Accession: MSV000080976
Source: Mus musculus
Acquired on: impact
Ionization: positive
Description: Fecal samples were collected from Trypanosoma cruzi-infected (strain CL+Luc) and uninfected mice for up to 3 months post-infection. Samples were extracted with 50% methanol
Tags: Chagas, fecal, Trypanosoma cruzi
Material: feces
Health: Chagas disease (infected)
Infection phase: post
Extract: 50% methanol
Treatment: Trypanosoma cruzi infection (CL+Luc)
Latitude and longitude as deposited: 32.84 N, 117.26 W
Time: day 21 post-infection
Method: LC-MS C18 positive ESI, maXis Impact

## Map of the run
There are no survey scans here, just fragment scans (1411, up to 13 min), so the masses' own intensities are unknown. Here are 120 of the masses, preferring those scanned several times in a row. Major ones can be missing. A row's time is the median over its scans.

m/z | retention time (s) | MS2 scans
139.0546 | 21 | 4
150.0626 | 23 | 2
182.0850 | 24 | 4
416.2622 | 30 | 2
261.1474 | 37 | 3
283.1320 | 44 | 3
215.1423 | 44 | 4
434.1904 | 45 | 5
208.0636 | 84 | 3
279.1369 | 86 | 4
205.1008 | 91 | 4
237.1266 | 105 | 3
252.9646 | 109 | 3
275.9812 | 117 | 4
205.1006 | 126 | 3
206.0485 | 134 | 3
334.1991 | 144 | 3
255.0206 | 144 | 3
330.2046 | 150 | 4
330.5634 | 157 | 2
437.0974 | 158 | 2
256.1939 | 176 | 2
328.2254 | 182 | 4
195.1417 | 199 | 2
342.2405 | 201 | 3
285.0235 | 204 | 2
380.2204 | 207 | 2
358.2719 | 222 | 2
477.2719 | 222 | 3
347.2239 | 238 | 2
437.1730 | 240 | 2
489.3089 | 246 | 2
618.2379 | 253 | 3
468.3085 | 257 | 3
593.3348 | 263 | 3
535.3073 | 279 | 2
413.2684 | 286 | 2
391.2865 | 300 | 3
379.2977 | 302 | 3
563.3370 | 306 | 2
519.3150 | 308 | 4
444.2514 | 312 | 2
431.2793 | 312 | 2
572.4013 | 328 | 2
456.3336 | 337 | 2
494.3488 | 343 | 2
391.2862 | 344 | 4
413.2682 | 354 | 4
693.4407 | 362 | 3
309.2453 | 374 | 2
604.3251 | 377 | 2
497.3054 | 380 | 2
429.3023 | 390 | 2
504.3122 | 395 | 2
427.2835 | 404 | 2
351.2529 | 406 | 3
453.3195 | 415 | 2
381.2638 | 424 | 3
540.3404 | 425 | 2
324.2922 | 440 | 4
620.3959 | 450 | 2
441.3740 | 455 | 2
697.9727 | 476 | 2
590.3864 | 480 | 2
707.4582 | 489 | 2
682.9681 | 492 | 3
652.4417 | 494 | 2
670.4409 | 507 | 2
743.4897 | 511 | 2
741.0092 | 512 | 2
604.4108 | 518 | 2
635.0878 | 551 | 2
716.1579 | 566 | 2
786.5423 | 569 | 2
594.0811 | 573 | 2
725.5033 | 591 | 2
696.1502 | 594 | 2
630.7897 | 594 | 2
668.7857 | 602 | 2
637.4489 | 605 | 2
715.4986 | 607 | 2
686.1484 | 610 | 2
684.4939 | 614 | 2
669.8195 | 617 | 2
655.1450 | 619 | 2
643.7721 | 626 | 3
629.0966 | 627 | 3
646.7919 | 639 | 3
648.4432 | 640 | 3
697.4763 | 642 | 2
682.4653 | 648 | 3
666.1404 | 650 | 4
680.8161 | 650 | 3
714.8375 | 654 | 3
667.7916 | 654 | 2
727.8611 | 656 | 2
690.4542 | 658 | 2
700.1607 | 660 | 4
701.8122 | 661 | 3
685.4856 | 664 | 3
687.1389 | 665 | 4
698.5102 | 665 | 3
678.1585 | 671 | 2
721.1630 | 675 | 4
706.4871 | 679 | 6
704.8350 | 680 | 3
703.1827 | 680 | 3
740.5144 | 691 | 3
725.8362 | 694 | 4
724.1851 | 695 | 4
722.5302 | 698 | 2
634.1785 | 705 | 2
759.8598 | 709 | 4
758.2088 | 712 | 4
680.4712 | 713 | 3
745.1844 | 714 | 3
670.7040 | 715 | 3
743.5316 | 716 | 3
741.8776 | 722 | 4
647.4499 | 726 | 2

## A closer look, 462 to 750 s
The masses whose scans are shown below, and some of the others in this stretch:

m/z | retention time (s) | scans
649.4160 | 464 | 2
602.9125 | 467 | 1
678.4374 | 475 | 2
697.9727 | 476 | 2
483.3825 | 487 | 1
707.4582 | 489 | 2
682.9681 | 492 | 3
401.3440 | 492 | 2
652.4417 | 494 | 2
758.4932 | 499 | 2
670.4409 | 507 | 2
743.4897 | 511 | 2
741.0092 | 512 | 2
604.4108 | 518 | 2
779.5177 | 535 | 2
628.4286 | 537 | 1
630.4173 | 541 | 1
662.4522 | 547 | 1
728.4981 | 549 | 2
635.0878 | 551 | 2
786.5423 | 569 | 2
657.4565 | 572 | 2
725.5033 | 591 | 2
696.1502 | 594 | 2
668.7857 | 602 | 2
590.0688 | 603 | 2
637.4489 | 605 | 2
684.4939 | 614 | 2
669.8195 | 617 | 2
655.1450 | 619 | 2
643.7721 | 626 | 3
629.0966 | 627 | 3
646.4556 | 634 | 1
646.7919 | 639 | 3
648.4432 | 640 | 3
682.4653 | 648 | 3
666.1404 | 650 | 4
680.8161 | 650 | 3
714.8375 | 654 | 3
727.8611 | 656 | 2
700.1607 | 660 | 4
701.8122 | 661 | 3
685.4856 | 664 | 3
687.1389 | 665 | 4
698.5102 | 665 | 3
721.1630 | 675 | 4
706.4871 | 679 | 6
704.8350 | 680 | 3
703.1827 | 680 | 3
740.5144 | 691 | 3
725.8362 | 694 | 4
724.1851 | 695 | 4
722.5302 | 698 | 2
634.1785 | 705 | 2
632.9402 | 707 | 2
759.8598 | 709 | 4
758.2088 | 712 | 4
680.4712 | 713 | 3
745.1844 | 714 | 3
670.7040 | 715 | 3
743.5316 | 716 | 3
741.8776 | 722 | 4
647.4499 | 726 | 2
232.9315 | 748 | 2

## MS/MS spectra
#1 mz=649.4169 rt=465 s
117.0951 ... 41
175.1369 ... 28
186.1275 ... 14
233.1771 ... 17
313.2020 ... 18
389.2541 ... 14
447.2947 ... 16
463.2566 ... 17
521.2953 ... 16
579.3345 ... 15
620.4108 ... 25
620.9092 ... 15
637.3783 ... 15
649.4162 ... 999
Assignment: No confident formula. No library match.

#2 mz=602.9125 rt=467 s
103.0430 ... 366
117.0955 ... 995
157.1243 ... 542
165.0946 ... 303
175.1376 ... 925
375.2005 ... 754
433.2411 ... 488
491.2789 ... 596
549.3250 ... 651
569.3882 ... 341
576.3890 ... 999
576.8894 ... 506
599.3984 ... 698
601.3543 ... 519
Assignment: By mass alone: 157.1243 C9H17O2+. No confident formula. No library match.

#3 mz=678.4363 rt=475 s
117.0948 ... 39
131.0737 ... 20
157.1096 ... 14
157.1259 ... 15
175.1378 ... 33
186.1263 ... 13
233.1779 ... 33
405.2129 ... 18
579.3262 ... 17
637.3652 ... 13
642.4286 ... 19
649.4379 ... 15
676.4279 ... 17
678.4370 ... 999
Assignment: By mass alone: 157.1096 C6H13N4O+. No confident formula. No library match.

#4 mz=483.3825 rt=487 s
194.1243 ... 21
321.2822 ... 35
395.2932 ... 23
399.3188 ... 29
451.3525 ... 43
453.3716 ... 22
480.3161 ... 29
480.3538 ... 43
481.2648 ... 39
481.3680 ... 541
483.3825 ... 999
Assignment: Formula candidates: C27H51N2O5+, score 0.22. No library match.

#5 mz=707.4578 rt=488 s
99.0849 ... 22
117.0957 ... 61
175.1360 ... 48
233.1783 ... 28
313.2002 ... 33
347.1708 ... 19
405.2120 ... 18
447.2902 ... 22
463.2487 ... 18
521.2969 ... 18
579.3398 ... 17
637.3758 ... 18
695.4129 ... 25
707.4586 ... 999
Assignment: Tentative composition C34H68NaO13+. A better scan would help confirm this.

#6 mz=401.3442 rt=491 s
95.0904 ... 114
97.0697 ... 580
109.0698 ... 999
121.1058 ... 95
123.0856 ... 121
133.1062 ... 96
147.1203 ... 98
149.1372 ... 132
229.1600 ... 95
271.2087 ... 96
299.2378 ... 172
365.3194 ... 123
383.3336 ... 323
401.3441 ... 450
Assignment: C27H45O2+; most likely C27H44O2 as [M+H]+. No structure assigned. Some main peaks are unassigned, so the spectrum may be mixed.

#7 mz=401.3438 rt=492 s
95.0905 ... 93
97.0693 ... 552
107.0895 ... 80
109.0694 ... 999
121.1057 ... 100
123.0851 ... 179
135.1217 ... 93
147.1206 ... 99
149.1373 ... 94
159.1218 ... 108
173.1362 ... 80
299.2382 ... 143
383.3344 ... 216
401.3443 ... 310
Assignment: C27H45O2+; most likely C27H44O2 as [M+H]+. No structure assigned. Some main peaks are unassigned, so the spectrum may be mixed.

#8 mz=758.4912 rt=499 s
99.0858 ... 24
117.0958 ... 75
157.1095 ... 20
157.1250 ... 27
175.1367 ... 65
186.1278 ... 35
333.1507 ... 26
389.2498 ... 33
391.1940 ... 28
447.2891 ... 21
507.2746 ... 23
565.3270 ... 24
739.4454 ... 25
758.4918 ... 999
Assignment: By mass alone: 157.1250 C9H17O2+, 157.1095 C6H13N4O+. No confident formula. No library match.

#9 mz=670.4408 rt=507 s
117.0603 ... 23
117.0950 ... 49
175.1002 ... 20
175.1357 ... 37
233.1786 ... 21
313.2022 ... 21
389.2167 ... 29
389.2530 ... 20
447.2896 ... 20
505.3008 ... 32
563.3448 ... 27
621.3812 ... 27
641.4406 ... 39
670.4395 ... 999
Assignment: No confident formula. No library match.

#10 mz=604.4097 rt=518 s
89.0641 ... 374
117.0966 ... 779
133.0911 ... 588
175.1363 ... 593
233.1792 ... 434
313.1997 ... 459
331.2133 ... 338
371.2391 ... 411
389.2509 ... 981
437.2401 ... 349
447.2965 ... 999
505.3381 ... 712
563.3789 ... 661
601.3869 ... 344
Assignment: Tentative composition C28H62NO10S+. This spectrum alone may not be enough to confirm it.

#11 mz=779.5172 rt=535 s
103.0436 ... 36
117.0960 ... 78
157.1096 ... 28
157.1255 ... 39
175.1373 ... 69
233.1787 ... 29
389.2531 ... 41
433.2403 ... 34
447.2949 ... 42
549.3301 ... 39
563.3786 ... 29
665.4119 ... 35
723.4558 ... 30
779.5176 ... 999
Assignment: Precursor loses C4H8 to 723.4558. By mass alone: 157.1096 C6H13N4O+. No confident formula. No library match.

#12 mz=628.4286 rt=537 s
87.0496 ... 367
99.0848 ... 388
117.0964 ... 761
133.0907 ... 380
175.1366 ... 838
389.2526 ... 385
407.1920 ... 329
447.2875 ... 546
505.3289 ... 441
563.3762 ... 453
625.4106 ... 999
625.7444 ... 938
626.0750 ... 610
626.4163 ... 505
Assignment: Reads as siloxane background ion. A better scan would help confirm this. Confidence 0.93.

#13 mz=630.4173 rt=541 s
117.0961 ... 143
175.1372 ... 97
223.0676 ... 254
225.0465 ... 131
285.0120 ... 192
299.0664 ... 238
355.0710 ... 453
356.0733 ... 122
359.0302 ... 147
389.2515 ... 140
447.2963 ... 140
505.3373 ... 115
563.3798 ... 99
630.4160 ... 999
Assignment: Reads as siloxane background ion. Confidence 0.95.

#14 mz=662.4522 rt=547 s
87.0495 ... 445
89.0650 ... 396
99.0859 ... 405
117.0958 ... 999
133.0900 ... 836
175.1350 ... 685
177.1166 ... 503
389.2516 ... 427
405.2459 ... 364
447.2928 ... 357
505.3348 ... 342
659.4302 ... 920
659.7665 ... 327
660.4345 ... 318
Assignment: Tentative composition C34H64NO11+. This spectrum alone may not be enough to confirm it.

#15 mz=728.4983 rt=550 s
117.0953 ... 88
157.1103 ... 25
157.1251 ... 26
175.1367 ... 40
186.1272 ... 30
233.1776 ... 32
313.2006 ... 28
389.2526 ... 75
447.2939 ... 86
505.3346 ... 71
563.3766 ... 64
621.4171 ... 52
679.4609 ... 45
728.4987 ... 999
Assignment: By mass alone: 157.1251 C9H17O2+. No confident formula. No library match.

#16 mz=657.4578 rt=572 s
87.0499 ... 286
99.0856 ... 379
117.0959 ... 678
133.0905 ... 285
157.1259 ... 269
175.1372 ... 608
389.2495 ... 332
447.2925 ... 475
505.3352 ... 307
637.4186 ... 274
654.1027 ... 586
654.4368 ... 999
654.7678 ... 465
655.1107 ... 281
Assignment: Tentative composition C34H66NaO10+. This spectrum alone may not be enough to confirm it. Some main peaks are unassigned, so the spectrum may be mixed.

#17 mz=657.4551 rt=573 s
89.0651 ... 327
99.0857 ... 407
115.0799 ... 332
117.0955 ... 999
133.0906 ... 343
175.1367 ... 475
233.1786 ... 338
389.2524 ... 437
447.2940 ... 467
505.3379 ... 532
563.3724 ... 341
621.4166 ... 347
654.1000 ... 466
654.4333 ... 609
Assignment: Tentative composition C34H66NaO10+. This spectrum alone may not be enough to confirm it. Some main peaks are unassigned, so the spectrum may be mixed.

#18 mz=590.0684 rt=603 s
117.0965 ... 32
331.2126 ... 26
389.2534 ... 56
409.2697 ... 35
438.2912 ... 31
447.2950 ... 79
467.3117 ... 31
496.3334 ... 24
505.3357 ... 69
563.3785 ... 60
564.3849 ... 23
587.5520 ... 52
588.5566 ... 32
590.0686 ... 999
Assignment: Reads as inorganic or metal-containing ion. A better scan would help confirm this. Confidence 0.78.

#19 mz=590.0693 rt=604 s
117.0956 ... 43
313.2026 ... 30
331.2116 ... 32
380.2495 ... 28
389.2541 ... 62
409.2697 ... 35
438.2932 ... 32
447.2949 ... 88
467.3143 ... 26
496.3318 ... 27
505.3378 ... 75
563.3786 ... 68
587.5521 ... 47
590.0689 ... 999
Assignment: Reads as inorganic or metal-containing ion. A better scan would help confirm this. Confidence 0.78.

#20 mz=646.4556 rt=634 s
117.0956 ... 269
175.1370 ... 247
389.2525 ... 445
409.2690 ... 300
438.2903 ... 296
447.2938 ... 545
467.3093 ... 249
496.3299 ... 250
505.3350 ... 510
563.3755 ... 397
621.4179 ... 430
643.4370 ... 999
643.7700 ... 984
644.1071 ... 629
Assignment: No confident formula. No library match.

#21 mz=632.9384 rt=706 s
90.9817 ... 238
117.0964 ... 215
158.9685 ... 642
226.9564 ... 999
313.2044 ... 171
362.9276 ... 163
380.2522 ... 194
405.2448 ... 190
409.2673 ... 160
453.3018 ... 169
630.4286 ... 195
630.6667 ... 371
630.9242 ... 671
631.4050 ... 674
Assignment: Reads as inorganic or metal-containing ion. A better scan would help confirm this. Confidence 0.53.

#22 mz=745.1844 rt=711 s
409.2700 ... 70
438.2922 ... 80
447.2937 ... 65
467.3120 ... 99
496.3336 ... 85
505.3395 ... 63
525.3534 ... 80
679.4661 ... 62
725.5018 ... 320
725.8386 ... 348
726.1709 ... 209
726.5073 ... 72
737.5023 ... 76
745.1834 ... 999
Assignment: No confident formula. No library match.

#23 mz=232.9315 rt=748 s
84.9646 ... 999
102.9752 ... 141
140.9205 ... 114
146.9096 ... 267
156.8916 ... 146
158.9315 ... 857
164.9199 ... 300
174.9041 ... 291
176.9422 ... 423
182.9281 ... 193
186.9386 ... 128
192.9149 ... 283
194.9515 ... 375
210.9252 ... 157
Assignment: Reads as inorganic or metal-containing ion. Confidence 0.80.

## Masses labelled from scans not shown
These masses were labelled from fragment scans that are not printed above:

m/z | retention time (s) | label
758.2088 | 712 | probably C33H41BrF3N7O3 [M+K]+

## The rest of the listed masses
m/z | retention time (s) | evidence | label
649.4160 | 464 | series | probably a PEG-type polymer or detergent, one of a series with steps of C2H4O
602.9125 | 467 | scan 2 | not assigned
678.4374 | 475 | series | probably a PEG-type polymer or detergent, one of a series with steps of C2H4O
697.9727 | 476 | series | probably a PEG-type polymer or detergent, one of a series with steps of C2H4O
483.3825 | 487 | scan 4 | not assigned
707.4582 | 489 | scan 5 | tentatively C34H68NaO13+, in a PEG-type series, so probably a contaminant
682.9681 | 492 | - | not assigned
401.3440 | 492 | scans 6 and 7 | probably C27H44O2 [M+H]+ (the spectrum may be mixed)
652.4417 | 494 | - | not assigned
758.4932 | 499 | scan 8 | not assigned
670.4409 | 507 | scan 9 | not assigned
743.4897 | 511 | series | probably a PEG-type polymer or detergent, one of a series with steps of C2H4O
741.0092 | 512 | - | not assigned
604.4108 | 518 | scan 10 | tentatively C28H62NO10S+
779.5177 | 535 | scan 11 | not assigned
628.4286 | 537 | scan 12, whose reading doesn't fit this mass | not assigned
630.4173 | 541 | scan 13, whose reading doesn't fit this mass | not assigned
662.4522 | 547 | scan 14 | tentatively C34H64NO11+
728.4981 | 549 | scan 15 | not assigned
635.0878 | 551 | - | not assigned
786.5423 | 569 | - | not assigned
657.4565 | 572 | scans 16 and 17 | tentatively C34H66NaO10+ (the spectrum may be mixed), in a PEG-type series, so probably a contaminant
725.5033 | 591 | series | probably a PEG-type polymer or detergent, one of a series with steps of C2H4O
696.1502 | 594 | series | probably a PEG-type polymer or detergent, one of a series with steps of C2H4O
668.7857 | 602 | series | probably a PEG-type polymer or detergent, one of a series with steps of C2H4O
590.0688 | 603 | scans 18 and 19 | probably an inorganic or metal-containing ion
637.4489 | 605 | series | probably a PEG-type polymer or detergent, one of a series with steps of C2H4O
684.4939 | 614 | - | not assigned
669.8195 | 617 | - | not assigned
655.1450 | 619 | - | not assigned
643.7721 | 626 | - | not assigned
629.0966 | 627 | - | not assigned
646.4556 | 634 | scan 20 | not assigned
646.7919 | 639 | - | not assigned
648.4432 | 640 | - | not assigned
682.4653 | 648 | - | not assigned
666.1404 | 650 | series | probably a PEG-type polymer or detergent, one of a series with steps of C2H4O
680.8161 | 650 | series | probably a PEG-type polymer or detergent, one of a series with steps of C2H4O
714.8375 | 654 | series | probably a PEG-type polymer or detergent, one of a series with steps of C2H4O
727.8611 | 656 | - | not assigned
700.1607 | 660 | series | probably a PEG-type polymer or detergent, one of a series with steps of C2H4O
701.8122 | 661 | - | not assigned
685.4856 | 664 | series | probably a PEG-type polymer or detergent, one of a series with steps of C2H4O
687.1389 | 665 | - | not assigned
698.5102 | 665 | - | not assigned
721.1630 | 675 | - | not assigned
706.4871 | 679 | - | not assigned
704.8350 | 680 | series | probably a PEG-type polymer or detergent, one of a series with steps of C2H4O
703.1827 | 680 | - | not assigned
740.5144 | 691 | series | probably a PEG-type polymer or detergent, one of a series with steps of C2H4O
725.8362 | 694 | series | probably a PEG-type polymer or detergent, one of a series with steps of C2H4O
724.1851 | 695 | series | probably a PEG-type polymer or detergent, one of a series with steps of C2H4O
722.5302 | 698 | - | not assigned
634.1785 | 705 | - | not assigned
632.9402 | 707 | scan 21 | probably an inorganic or metal-containing ion
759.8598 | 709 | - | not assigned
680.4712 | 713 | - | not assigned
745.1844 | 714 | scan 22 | not assigned
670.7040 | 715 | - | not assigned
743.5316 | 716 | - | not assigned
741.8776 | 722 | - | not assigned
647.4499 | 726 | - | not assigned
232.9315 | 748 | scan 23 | probably an inorganic or metal-containing ion